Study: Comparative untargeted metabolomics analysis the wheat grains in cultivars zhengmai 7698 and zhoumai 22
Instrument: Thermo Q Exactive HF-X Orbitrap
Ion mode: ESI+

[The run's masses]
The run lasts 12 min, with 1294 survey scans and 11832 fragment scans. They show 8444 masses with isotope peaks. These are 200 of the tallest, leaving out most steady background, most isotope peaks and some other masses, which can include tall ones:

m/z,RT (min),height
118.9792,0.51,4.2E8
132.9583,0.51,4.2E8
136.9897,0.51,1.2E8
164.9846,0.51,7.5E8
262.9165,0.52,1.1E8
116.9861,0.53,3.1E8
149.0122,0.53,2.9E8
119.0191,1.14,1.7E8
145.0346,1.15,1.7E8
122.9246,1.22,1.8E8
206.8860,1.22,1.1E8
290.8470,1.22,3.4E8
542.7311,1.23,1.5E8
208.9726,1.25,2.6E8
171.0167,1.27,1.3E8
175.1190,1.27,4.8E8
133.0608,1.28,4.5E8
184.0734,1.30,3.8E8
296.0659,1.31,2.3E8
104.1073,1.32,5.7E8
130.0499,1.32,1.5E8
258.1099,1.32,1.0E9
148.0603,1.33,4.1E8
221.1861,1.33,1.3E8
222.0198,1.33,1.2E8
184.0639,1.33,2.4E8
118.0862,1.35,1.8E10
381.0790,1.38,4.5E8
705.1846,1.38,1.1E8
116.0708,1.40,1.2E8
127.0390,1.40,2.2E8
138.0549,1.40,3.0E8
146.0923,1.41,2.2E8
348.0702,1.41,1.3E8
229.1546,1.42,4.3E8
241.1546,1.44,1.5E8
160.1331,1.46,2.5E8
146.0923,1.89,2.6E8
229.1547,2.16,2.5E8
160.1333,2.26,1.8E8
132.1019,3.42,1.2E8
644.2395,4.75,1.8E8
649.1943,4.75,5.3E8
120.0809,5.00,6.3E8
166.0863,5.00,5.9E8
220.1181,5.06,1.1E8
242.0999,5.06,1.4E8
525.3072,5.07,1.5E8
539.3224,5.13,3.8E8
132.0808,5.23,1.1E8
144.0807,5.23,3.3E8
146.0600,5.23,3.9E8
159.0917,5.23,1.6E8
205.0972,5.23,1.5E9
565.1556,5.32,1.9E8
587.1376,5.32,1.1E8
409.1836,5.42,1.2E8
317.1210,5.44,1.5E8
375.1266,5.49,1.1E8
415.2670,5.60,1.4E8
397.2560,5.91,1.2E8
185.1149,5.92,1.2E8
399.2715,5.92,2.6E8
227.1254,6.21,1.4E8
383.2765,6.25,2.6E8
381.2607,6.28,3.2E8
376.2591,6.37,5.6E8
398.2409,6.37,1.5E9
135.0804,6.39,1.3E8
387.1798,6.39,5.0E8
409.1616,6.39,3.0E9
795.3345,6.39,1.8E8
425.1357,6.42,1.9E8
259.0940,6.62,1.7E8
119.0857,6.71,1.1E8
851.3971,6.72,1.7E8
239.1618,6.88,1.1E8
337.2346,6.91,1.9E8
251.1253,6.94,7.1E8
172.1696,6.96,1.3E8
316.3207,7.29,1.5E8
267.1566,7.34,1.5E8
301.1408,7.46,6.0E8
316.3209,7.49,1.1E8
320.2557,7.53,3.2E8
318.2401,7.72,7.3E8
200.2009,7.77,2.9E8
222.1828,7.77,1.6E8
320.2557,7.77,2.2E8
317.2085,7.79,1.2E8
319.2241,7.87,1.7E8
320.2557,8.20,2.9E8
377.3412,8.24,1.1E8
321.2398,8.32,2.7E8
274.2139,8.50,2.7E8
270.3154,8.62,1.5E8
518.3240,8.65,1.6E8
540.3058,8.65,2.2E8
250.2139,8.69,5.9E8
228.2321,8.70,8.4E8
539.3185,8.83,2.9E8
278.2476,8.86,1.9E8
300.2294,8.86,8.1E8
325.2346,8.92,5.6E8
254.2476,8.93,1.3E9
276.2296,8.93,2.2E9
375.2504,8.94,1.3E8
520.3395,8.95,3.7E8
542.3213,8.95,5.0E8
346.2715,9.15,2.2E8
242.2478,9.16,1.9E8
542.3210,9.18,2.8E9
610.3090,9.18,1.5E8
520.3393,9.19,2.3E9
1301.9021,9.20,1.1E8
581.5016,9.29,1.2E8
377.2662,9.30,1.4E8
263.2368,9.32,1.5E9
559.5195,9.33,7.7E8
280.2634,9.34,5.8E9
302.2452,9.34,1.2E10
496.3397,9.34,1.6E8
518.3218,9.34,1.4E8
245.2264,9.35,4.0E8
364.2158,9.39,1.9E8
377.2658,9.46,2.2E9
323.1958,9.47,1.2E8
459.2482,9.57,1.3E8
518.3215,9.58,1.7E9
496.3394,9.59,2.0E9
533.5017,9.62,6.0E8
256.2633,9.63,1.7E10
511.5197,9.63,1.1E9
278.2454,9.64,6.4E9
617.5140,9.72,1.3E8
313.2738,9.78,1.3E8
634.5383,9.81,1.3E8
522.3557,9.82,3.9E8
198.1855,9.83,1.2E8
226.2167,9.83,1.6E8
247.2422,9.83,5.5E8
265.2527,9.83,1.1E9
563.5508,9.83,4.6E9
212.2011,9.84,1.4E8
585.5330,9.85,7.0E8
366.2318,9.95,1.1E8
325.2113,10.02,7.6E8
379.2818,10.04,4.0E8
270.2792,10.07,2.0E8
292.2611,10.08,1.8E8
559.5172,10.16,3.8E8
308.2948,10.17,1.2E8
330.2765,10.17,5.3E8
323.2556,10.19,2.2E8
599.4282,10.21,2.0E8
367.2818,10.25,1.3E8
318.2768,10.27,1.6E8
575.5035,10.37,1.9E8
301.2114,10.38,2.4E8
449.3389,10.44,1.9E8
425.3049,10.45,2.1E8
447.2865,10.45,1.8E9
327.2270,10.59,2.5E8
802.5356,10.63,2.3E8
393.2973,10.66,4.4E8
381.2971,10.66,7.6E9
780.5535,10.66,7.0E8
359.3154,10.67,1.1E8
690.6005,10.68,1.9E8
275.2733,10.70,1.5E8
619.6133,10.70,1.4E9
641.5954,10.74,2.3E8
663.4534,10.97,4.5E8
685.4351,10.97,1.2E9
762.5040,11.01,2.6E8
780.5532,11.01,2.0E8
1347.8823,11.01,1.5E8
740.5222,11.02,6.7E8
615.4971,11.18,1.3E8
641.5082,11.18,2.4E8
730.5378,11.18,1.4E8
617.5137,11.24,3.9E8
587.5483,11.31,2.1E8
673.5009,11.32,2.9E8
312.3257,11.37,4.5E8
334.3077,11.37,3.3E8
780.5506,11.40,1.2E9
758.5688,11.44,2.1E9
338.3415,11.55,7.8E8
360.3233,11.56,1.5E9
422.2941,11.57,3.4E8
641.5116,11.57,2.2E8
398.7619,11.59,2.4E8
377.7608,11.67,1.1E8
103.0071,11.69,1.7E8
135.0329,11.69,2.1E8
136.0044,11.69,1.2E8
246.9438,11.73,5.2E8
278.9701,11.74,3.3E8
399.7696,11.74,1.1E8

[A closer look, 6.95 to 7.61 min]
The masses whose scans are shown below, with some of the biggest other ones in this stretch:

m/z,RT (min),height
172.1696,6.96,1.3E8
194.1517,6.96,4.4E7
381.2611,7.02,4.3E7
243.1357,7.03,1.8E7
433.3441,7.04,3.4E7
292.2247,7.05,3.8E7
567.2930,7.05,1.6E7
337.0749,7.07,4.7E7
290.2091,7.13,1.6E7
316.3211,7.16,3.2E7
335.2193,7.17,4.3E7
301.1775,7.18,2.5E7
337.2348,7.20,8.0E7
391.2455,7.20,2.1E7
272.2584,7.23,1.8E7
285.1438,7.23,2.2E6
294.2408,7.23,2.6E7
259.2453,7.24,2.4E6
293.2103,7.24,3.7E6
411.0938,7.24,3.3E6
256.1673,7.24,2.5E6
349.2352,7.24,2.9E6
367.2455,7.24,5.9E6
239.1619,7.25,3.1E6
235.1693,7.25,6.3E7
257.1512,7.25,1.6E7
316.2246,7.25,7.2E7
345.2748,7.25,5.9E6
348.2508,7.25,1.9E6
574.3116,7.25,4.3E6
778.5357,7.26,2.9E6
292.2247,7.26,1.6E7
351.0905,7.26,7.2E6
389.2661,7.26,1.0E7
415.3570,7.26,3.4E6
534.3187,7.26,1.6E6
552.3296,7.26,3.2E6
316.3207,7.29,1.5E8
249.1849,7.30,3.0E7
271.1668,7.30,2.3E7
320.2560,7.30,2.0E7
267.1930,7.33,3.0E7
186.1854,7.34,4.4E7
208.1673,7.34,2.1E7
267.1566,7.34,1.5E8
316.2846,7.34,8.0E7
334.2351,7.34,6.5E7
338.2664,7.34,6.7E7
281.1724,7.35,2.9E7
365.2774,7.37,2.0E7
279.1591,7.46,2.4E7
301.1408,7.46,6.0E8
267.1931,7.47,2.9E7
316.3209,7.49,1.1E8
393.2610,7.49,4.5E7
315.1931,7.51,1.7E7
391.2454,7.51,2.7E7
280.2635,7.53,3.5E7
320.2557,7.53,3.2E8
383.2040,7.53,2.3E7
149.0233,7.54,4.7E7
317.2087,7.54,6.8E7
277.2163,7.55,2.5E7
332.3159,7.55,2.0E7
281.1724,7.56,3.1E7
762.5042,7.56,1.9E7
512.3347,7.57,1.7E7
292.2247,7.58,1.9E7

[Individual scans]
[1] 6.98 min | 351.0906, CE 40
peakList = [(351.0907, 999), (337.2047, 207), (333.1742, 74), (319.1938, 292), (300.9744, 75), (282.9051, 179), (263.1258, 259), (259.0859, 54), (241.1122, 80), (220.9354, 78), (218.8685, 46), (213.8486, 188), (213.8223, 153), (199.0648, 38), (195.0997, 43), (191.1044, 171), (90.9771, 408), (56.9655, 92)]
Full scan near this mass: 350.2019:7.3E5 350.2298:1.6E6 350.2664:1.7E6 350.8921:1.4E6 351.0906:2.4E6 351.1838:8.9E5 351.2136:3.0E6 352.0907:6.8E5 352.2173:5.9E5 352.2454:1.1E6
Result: Unknown. The spectrum may be mixed.

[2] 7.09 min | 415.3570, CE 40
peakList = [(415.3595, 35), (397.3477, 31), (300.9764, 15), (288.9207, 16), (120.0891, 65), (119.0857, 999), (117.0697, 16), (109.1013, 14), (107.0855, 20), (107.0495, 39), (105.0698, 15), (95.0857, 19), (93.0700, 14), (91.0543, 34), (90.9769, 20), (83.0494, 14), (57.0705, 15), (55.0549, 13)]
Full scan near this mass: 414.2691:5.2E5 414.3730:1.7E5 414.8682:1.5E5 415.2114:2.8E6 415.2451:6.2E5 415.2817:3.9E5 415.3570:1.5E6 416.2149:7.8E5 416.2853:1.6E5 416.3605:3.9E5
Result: Ion C28H47O2+, likely [M+H]+ of C28H46O2; structure open. The spectrum may be mixed.
Assigned peaks: 415.3595 = precursor | 119.0857 = C9H11+

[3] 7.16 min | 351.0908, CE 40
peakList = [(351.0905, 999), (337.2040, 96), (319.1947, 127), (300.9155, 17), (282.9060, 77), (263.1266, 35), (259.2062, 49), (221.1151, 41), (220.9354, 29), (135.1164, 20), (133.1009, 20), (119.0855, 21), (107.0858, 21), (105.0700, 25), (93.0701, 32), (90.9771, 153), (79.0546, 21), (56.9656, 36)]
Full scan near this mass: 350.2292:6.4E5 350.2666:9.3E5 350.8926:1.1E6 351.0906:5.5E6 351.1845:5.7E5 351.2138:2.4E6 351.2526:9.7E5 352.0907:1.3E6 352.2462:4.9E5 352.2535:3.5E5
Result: Small ions: 133.1009 C10H13+, 119.0855 C9H11+, 107.0858 C8H11+, 105.0700 C8H9+, 93.0701 C7H9+, 79.0546 C6H7+. The spectrum may be mixed.

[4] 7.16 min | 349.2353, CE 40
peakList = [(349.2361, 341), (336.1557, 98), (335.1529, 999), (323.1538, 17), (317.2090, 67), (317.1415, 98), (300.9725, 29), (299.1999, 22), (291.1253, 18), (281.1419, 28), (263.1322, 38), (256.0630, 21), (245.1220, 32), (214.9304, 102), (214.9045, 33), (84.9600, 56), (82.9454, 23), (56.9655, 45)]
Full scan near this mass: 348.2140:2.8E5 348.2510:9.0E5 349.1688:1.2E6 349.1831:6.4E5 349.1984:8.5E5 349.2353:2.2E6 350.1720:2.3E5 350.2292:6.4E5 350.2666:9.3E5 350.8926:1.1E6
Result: Best ion formula, uncertain: C19H34NaO4+. A better scan would help confirm this. Some main peaks are unassigned, so the spectrum may be mixed. The spectrum may be mixed.

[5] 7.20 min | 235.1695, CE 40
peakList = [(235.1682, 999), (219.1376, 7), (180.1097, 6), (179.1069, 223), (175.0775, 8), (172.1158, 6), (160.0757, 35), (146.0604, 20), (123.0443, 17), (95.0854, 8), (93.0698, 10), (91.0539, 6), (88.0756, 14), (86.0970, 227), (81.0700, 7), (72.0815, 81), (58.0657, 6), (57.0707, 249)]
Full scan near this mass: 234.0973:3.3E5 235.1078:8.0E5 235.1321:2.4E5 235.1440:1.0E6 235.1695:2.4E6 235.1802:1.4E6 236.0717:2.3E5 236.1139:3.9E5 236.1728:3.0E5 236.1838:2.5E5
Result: Losses from the precursor: C4H8 to 179.1069. Small ions: 123.0443 C7H7O2+, 86.0970 C5H12N+, 72.0815 C4H10N+, 57.0707 C4H9+. Commonly read as 86.0970 (leucine or isoleucine immonium), though other structures fit. The spectrum may be mixed.

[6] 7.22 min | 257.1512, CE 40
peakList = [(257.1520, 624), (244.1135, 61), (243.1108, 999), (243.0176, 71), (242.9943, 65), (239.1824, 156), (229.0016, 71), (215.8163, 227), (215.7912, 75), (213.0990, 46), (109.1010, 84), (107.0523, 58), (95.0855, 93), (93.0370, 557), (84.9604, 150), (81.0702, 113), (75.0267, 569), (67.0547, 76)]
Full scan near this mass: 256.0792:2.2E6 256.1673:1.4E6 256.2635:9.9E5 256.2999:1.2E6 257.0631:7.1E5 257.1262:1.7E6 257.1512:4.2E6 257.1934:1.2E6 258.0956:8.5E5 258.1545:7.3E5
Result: The ion is C15H22NaO2+. This ion alone may not settle the call. The spectrum may be mixed.

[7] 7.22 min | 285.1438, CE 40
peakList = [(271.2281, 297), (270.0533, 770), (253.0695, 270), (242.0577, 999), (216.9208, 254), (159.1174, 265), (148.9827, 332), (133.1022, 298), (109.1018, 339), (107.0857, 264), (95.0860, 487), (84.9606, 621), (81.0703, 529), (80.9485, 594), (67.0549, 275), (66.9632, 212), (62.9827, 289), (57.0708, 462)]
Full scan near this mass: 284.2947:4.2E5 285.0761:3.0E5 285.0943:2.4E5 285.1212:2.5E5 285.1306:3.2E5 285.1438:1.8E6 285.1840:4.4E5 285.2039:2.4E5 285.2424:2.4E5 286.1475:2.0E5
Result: Small ions: 159.1174 C12H15+, 133.1022 C10H13+, 109.1018 C8H13+, 107.0857 C8H11+, 95.0860 C7H11+, 81.0703 C6H9+, 67.0549 C5H7+. The spectrum may be mixed.

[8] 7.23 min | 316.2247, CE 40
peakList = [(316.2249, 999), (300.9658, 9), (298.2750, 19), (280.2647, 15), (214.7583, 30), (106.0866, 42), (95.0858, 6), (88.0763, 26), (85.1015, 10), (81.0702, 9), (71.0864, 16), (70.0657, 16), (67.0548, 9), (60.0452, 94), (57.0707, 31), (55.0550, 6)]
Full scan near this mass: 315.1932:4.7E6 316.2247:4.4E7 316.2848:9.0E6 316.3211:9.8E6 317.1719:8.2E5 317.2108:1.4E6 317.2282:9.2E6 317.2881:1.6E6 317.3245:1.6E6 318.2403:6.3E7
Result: The ion is C18H31NNaO2+. This ion alone may not settle the call.
Assigned peaks: 316.2249 = precursor | 106.0866 = C4H12NO2+ | 95.0858 = C7H11+ | 88.0763 = C4H10NO+ | 85.1015 = C6H13+ | 81.0702 = C6H9+ | 71.0864 = C5H11+ | 70.0657 = C4H8N+ | 67.0548 = C5H7+ | 60.0452 = C2H6NO+ | 57.0707 = C4H9+ | 55.0550 = C4H7+

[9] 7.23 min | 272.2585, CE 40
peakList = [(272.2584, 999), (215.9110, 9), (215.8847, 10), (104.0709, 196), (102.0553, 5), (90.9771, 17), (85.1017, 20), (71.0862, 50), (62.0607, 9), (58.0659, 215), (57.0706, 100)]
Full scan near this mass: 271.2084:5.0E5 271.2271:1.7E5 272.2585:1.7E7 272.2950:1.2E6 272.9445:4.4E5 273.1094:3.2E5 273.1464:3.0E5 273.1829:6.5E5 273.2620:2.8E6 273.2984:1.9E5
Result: Tentatively 2-(Dodecyldimethylammonio)acetate, CCCCCCCCCCCC[N+](C)(C)CC(=O)[O-] or a related isomer (C16H33NO2, [M+H]+). Class: Carboxylic acids and derivatives.
Assigned peaks: 272.2584 = precursor | 104.0709 = C4H10NO2+ | 85.1017 = C6H13+ | 71.0862 = C5H11+ | 62.0607 = C2H8NO+ | 58.0659 = C3H8N+ | 57.0706 = C4H9+

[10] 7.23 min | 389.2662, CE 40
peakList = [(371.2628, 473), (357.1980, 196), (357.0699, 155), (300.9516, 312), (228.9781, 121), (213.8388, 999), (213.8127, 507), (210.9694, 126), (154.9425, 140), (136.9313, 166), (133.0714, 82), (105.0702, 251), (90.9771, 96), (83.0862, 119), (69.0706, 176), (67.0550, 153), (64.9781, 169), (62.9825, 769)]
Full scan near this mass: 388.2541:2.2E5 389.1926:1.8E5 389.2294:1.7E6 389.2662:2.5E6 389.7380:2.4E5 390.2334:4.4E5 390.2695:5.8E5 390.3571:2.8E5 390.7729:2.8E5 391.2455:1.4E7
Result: Small ions: 105.0702 C8H9+, 83.0862 C6H11+, 69.0706 C5H9+, 67.0550 C5H7+.

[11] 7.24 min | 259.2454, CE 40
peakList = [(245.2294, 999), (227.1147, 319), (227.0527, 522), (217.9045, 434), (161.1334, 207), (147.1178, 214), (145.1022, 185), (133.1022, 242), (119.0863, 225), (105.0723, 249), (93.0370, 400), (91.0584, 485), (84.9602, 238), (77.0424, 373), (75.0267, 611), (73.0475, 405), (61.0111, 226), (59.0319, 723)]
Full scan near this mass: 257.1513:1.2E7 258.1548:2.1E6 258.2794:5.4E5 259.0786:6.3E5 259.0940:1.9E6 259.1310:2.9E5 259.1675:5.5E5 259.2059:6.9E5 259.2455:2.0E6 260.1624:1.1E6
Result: Unknown. The spectrum may be mixed.

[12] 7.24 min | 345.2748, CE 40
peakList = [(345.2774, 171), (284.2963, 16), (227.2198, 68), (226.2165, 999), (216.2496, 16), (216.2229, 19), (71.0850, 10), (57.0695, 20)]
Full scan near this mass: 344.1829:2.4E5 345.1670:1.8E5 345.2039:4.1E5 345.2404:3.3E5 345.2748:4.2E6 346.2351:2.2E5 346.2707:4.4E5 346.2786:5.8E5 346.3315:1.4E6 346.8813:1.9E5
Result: Ion C18H37N2O4+, likely [M+H]+ of C18H36N2O4; structure open.
Possible structures for C18H36N2O4 [M+H]+ (probability): CCCCCCCCCCCC(=O)NCCN(CCO)CC(=O)O, p=0.48 | not listed, p=0.52
Assigned peaks: 345.2774 = precursor | 226.2165 = C14H28NO+

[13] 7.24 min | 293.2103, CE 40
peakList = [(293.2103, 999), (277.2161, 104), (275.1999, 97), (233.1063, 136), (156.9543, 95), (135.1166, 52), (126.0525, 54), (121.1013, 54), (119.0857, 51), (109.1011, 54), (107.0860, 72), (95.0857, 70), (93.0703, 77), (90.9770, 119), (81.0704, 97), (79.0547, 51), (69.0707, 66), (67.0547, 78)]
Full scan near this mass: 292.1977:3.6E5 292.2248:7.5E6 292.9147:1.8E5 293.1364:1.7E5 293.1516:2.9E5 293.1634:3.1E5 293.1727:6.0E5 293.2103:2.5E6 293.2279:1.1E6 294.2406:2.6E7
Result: The ion is C18H29O3+. Class: Fatty Acyls. A better scan would help confirm this. The spectrum may be mixed.
Assigned peaks: 293.2103 = precursor | 135.1166 = C10H15+ | 121.1013 = C9H13+ | 119.0857 = C9H11+ | 109.1011 = C8H13+ | 107.0860 = C8H11+ | 95.0857 = C7H11+ | 93.0703 = C7H9+ | 81.0704 = C6H9+ | 79.0547 = C6H7+ | 69.0707 = C5H9+ | 67.0547 = C5H7+

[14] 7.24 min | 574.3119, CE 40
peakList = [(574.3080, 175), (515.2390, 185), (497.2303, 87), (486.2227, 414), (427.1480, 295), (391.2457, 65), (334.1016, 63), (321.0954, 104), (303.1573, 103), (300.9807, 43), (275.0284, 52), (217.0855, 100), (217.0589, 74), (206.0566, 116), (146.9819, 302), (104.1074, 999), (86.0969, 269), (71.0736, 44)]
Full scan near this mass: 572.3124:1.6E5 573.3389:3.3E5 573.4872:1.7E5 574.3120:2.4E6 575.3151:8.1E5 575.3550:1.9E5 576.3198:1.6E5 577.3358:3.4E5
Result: Tentatively the lipid LPC 18:2;O2 (C26H50NO9P, [M+Na]+).
Assigned peaks: 574.3080 = precursor | 515.2390 = C23H41NaO9P+ loss of C3H9N | 486.2227 = C21H38NNaO8P+ loss of C5H12O | 391.2457 = C21H36NaO5+ | 206.0566 = C5H14NNaO4P+ | 146.9819 = C2H5NaO4P+ | 104.1074 = C5H14NO+ | 86.0969 = C5H12N+

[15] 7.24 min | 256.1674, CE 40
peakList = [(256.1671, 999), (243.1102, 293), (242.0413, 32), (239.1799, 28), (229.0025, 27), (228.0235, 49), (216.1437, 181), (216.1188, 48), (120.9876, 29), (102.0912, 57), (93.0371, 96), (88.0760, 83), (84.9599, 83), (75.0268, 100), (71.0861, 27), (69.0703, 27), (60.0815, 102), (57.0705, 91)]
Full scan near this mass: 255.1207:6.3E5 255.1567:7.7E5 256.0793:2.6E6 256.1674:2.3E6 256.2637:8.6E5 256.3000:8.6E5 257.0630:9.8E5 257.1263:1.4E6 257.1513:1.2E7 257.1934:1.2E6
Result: Small ions: 88.0760 C4H10NO+, 71.0861 C5H11+, 69.0703 C5H9+, 60.0815 C3H10N+, 57.0705 C4H9+. The spectrum may be mixed.

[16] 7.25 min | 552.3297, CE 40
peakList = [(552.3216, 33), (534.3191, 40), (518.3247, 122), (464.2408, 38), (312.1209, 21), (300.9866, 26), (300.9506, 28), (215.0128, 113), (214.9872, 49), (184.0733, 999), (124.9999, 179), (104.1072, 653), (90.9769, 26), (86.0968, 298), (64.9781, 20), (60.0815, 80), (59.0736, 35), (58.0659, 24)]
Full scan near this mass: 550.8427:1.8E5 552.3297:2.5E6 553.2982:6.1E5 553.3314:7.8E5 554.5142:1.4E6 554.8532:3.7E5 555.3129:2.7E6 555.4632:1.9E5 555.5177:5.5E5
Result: Appears at about the same time as scan 14, and together they fit one molecule, C26H50NO9P, as [M+Na]+ there and [M+H]+ here. Tentatively the lipid LPC 18:2;O2 (C26H50NO9P, [M+H]+).
Assigned peaks: 184.0733 = C5H15NO4P+ | 124.9999 = C2H6O4P+ | 104.1072 = C5H14NO+ | 86.0968 = C5H12N+ | 60.0815 = C3H10N+

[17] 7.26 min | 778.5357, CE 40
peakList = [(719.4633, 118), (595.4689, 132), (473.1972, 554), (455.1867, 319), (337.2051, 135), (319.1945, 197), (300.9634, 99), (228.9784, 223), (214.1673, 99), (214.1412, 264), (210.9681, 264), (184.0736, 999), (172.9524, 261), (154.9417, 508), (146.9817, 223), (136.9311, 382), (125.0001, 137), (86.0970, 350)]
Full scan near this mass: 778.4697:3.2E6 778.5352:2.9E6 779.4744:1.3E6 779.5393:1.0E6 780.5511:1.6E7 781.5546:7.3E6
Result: The ion is C44H77NO8P+. A better scan would help confirm this. The spectrum may be mixed.

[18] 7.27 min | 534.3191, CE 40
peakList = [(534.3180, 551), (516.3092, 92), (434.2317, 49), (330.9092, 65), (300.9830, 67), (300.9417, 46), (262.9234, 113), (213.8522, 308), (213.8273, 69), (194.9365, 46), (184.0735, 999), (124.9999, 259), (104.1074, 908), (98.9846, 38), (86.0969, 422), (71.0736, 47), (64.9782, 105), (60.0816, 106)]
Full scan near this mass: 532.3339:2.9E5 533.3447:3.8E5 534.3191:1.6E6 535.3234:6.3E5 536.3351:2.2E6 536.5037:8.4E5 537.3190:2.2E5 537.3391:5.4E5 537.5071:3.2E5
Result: Tentatively the lipid PC 18:2 (C26H48NO8P, [M+H]+).
Assigned peaks: 534.3180 = precursor | 516.3092 = C26H47NO7P+ loss of H2O | 434.2317 = C20H37NO7P+ | 184.0735 = C5H15NO4P+ | 124.9999 = C2H6O4P+ | 104.1074 = C5H14NO+ | 86.0969 = C5H12N+ | 60.0816 = C3H10N+

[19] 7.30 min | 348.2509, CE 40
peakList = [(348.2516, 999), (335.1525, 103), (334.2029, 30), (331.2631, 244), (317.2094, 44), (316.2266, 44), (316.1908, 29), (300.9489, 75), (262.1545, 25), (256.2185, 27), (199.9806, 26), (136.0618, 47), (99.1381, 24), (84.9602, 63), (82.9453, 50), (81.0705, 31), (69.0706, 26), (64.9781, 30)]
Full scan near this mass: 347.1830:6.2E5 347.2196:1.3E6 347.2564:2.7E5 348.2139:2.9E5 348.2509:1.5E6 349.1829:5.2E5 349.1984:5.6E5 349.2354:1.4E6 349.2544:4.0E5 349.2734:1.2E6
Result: The ion is C19H35NNaO3+. This ion alone may not settle the call.

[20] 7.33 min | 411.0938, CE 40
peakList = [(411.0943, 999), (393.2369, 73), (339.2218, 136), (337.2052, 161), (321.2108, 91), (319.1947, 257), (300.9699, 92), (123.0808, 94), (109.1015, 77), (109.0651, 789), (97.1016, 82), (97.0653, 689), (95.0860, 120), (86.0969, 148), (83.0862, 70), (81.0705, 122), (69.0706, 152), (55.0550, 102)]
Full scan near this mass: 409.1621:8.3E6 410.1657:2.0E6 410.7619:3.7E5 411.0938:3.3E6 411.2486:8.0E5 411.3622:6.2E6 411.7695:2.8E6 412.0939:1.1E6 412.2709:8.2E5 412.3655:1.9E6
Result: Small ions: 123.0808 C8H11O+, 109.1015 C8H13+, 109.0651 C7H9O+, 97.1016 C7H13+, 97.0653 C6H9O+, 95.0860 C7H11+, 86.0969 C5H12N+, 83.0862 C6H11+, 81.0705 C6H9+, 69.0706 C5H9+, 55.0550 C4H7+. Commonly read as 86.0969 (leucine or isoleucine immonium), though other structures fit. The spectrum may be mixed.

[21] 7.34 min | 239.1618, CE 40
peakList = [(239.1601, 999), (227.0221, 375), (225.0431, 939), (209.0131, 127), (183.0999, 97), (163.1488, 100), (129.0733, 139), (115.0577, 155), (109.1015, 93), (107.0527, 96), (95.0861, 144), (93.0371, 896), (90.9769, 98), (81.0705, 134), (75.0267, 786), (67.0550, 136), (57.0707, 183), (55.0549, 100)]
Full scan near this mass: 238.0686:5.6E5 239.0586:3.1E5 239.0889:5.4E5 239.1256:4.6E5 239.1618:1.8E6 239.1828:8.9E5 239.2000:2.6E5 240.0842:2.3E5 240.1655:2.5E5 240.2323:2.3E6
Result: Small ions: 57.0707 C4H9+, 55.0549 C4H7+. The spectrum may be mixed.

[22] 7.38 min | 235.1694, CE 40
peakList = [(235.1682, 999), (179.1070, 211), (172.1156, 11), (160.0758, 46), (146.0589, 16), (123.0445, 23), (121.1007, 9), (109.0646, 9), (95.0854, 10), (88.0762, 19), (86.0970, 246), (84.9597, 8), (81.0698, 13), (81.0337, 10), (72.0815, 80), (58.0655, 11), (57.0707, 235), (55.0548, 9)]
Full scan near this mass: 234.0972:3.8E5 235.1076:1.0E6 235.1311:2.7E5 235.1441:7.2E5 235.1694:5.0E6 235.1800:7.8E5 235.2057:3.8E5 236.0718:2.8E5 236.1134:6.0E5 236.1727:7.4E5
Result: Losses from the precursor: C4H8 to 179.1070. Small ions: 123.0445 C7H7O2+, 86.0970 C5H12N+, 81.0698 C6H9+, 72.0815 C4H10N+, 57.0707 C4H9+. Commonly read as 86.0970 (leucine or isoleucine immonium), though other structures fit.

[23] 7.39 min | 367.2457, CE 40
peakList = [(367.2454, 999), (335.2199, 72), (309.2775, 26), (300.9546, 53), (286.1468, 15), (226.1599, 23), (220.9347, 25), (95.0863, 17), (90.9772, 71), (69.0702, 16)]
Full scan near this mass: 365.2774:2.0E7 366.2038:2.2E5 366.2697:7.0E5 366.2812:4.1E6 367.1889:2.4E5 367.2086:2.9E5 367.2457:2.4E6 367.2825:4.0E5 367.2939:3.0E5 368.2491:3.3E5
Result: Best ion formula, uncertain: C19H36NaO5+. This ion alone may not settle the call.

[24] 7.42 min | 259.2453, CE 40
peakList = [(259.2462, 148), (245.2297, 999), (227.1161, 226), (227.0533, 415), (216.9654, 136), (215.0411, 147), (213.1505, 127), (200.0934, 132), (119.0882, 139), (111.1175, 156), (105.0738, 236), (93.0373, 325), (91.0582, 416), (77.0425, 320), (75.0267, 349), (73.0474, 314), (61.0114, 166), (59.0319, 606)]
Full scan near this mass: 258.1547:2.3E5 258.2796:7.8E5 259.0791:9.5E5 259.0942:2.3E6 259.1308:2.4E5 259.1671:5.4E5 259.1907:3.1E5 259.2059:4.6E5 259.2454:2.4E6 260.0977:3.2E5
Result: Unassigned. The spectrum may be mixed.

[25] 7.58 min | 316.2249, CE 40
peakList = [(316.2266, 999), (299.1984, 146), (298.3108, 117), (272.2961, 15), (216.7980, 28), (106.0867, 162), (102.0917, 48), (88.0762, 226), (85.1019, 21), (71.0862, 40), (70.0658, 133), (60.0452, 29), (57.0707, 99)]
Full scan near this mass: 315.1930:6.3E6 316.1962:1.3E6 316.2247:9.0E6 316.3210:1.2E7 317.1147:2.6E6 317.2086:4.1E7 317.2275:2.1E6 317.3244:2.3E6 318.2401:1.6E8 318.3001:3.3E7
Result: The ion is C18H31NNaO2+. This ion alone may not settle the call.
Assigned peaks: 316.2266 = precursor | 299.1984 = C18H28NaO2+ loss of NH3 | 106.0867 = C4H12NO2+ | 102.0917 = C5H12NO+ | 88.0762 = C4H10NO+ | 85.1019 = C6H13+ | 71.0862 = C5H11+ | 70.0658 = C4H8N+ | 60.0452 = C2H6NO+ | 57.0707 = C4H9+

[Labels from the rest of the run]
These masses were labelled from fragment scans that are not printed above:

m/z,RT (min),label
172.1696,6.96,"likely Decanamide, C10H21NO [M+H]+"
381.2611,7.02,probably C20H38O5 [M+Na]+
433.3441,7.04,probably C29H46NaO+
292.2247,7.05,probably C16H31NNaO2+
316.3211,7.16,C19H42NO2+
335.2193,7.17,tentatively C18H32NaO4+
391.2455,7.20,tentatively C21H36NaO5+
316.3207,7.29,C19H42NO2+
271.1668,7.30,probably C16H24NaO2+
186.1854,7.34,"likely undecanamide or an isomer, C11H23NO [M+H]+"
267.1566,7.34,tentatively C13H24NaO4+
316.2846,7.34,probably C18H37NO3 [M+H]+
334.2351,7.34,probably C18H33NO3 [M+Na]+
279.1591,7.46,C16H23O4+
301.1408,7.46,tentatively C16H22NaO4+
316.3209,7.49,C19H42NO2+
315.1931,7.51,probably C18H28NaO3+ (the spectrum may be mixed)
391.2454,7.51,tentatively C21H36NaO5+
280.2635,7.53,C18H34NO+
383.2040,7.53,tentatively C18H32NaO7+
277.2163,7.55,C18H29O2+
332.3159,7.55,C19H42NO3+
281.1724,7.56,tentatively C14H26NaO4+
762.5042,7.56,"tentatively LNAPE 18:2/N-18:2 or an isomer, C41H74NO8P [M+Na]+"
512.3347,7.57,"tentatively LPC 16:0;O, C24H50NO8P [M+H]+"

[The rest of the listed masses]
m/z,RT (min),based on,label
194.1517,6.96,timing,probably [M+Na]+ of the molecule that gives 172.1696 (likely Decanamide)
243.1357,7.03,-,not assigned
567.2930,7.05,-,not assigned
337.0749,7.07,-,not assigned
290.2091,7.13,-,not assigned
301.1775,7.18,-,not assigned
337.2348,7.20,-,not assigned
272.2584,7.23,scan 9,"tentatively 2-(Dodecyldimethylammonio)acetate or an isomer, C16H33NO2 [M+H]+, usually a lab contaminant"
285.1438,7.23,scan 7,not assigned
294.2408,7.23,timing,"probably [M+Na]+ of the molecule that gives 272.2584 (tentatively 2-(Dodecyldimethylammonio)acetate or an isomer), usually a lab contaminant"
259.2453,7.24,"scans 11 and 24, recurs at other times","not assigned (perhaps background, or a peak's tail)"
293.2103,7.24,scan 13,probably C18H29O3+ (the spectrum may be mixed)
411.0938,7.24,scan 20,not assigned
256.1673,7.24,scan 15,not assigned
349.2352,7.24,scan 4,tentatively C19H34NaO4+ (the spectrum may be mixed)
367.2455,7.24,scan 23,tentatively C19H36NaO5+
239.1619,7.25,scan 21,not assigned
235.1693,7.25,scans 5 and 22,not assigned
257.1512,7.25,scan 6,probably C15H22NaO2+ (the spectrum may be mixed)
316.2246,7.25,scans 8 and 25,probably C18H31NNaO2+
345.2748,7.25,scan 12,probably C18H36N2O4 [M+H]+
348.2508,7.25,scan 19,probably C19H35NNaO3+
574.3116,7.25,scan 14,"tentatively LPC 18:2;O2, C26H50NO9P [M+Na]+"
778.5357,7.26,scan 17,probably C44H77NO8P+ (the spectrum may be mixed)
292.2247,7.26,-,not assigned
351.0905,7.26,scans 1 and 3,not assigned
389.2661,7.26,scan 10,not assigned
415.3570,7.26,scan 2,probably C28H46O2 [M+H]+ (the spectrum may be mixed)
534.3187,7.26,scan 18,"tentatively PC 18:2, C26H48NO8P [M+H]+"
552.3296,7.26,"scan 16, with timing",probably [M+H]+ of the molecule that gives 574.3116 (tentatively LPC 18:2;O2)
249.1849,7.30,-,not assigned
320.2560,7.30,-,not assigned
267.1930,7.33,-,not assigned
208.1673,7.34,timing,probably [M+Na]+ of the molecule that gives 186.1854 (likely undecanamide or an isomer)
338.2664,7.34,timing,probably [M+Na]+ of the molecule that gives 316.2846 (C18H37NO3)
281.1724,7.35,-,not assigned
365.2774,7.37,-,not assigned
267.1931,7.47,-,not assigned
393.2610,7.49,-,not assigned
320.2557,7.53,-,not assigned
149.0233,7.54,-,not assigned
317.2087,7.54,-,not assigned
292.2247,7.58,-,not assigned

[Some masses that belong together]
- At 6.96 min, 2 masses probably come from one molecule, likely Decanamide (C10H21NO): 172.1696 [M+H]+ and 194.1517 [M+Na]+.
- At 7.23 min, 2 masses probably come from one molecule, tentatively 2-(Dodecyldimethylammonio)acetate or an isomer (C16H33NO2), usually a lab contaminant: 272.2584 [M+H]+ and 294.2408 [M+Na]+.
- At 7.25 min, 2 masses probably come from one molecule, tentatively LPC 18:2;O2 (C26H50NO9P): 574.3116 [M+Na]+ and 552.3296 [M+H]+.
- At 7.34 min, 2 masses probably come from one molecule, likely undecanamide or an isomer (C11H23NO): 186.1854 [M+H]+ and 208.1673 [M+Na]+.
- At 7.34 min, 2 masses probably come from one molecule, C18H37NO3: 316.2846 [M+H]+ and 338.2664 [M+Na]+.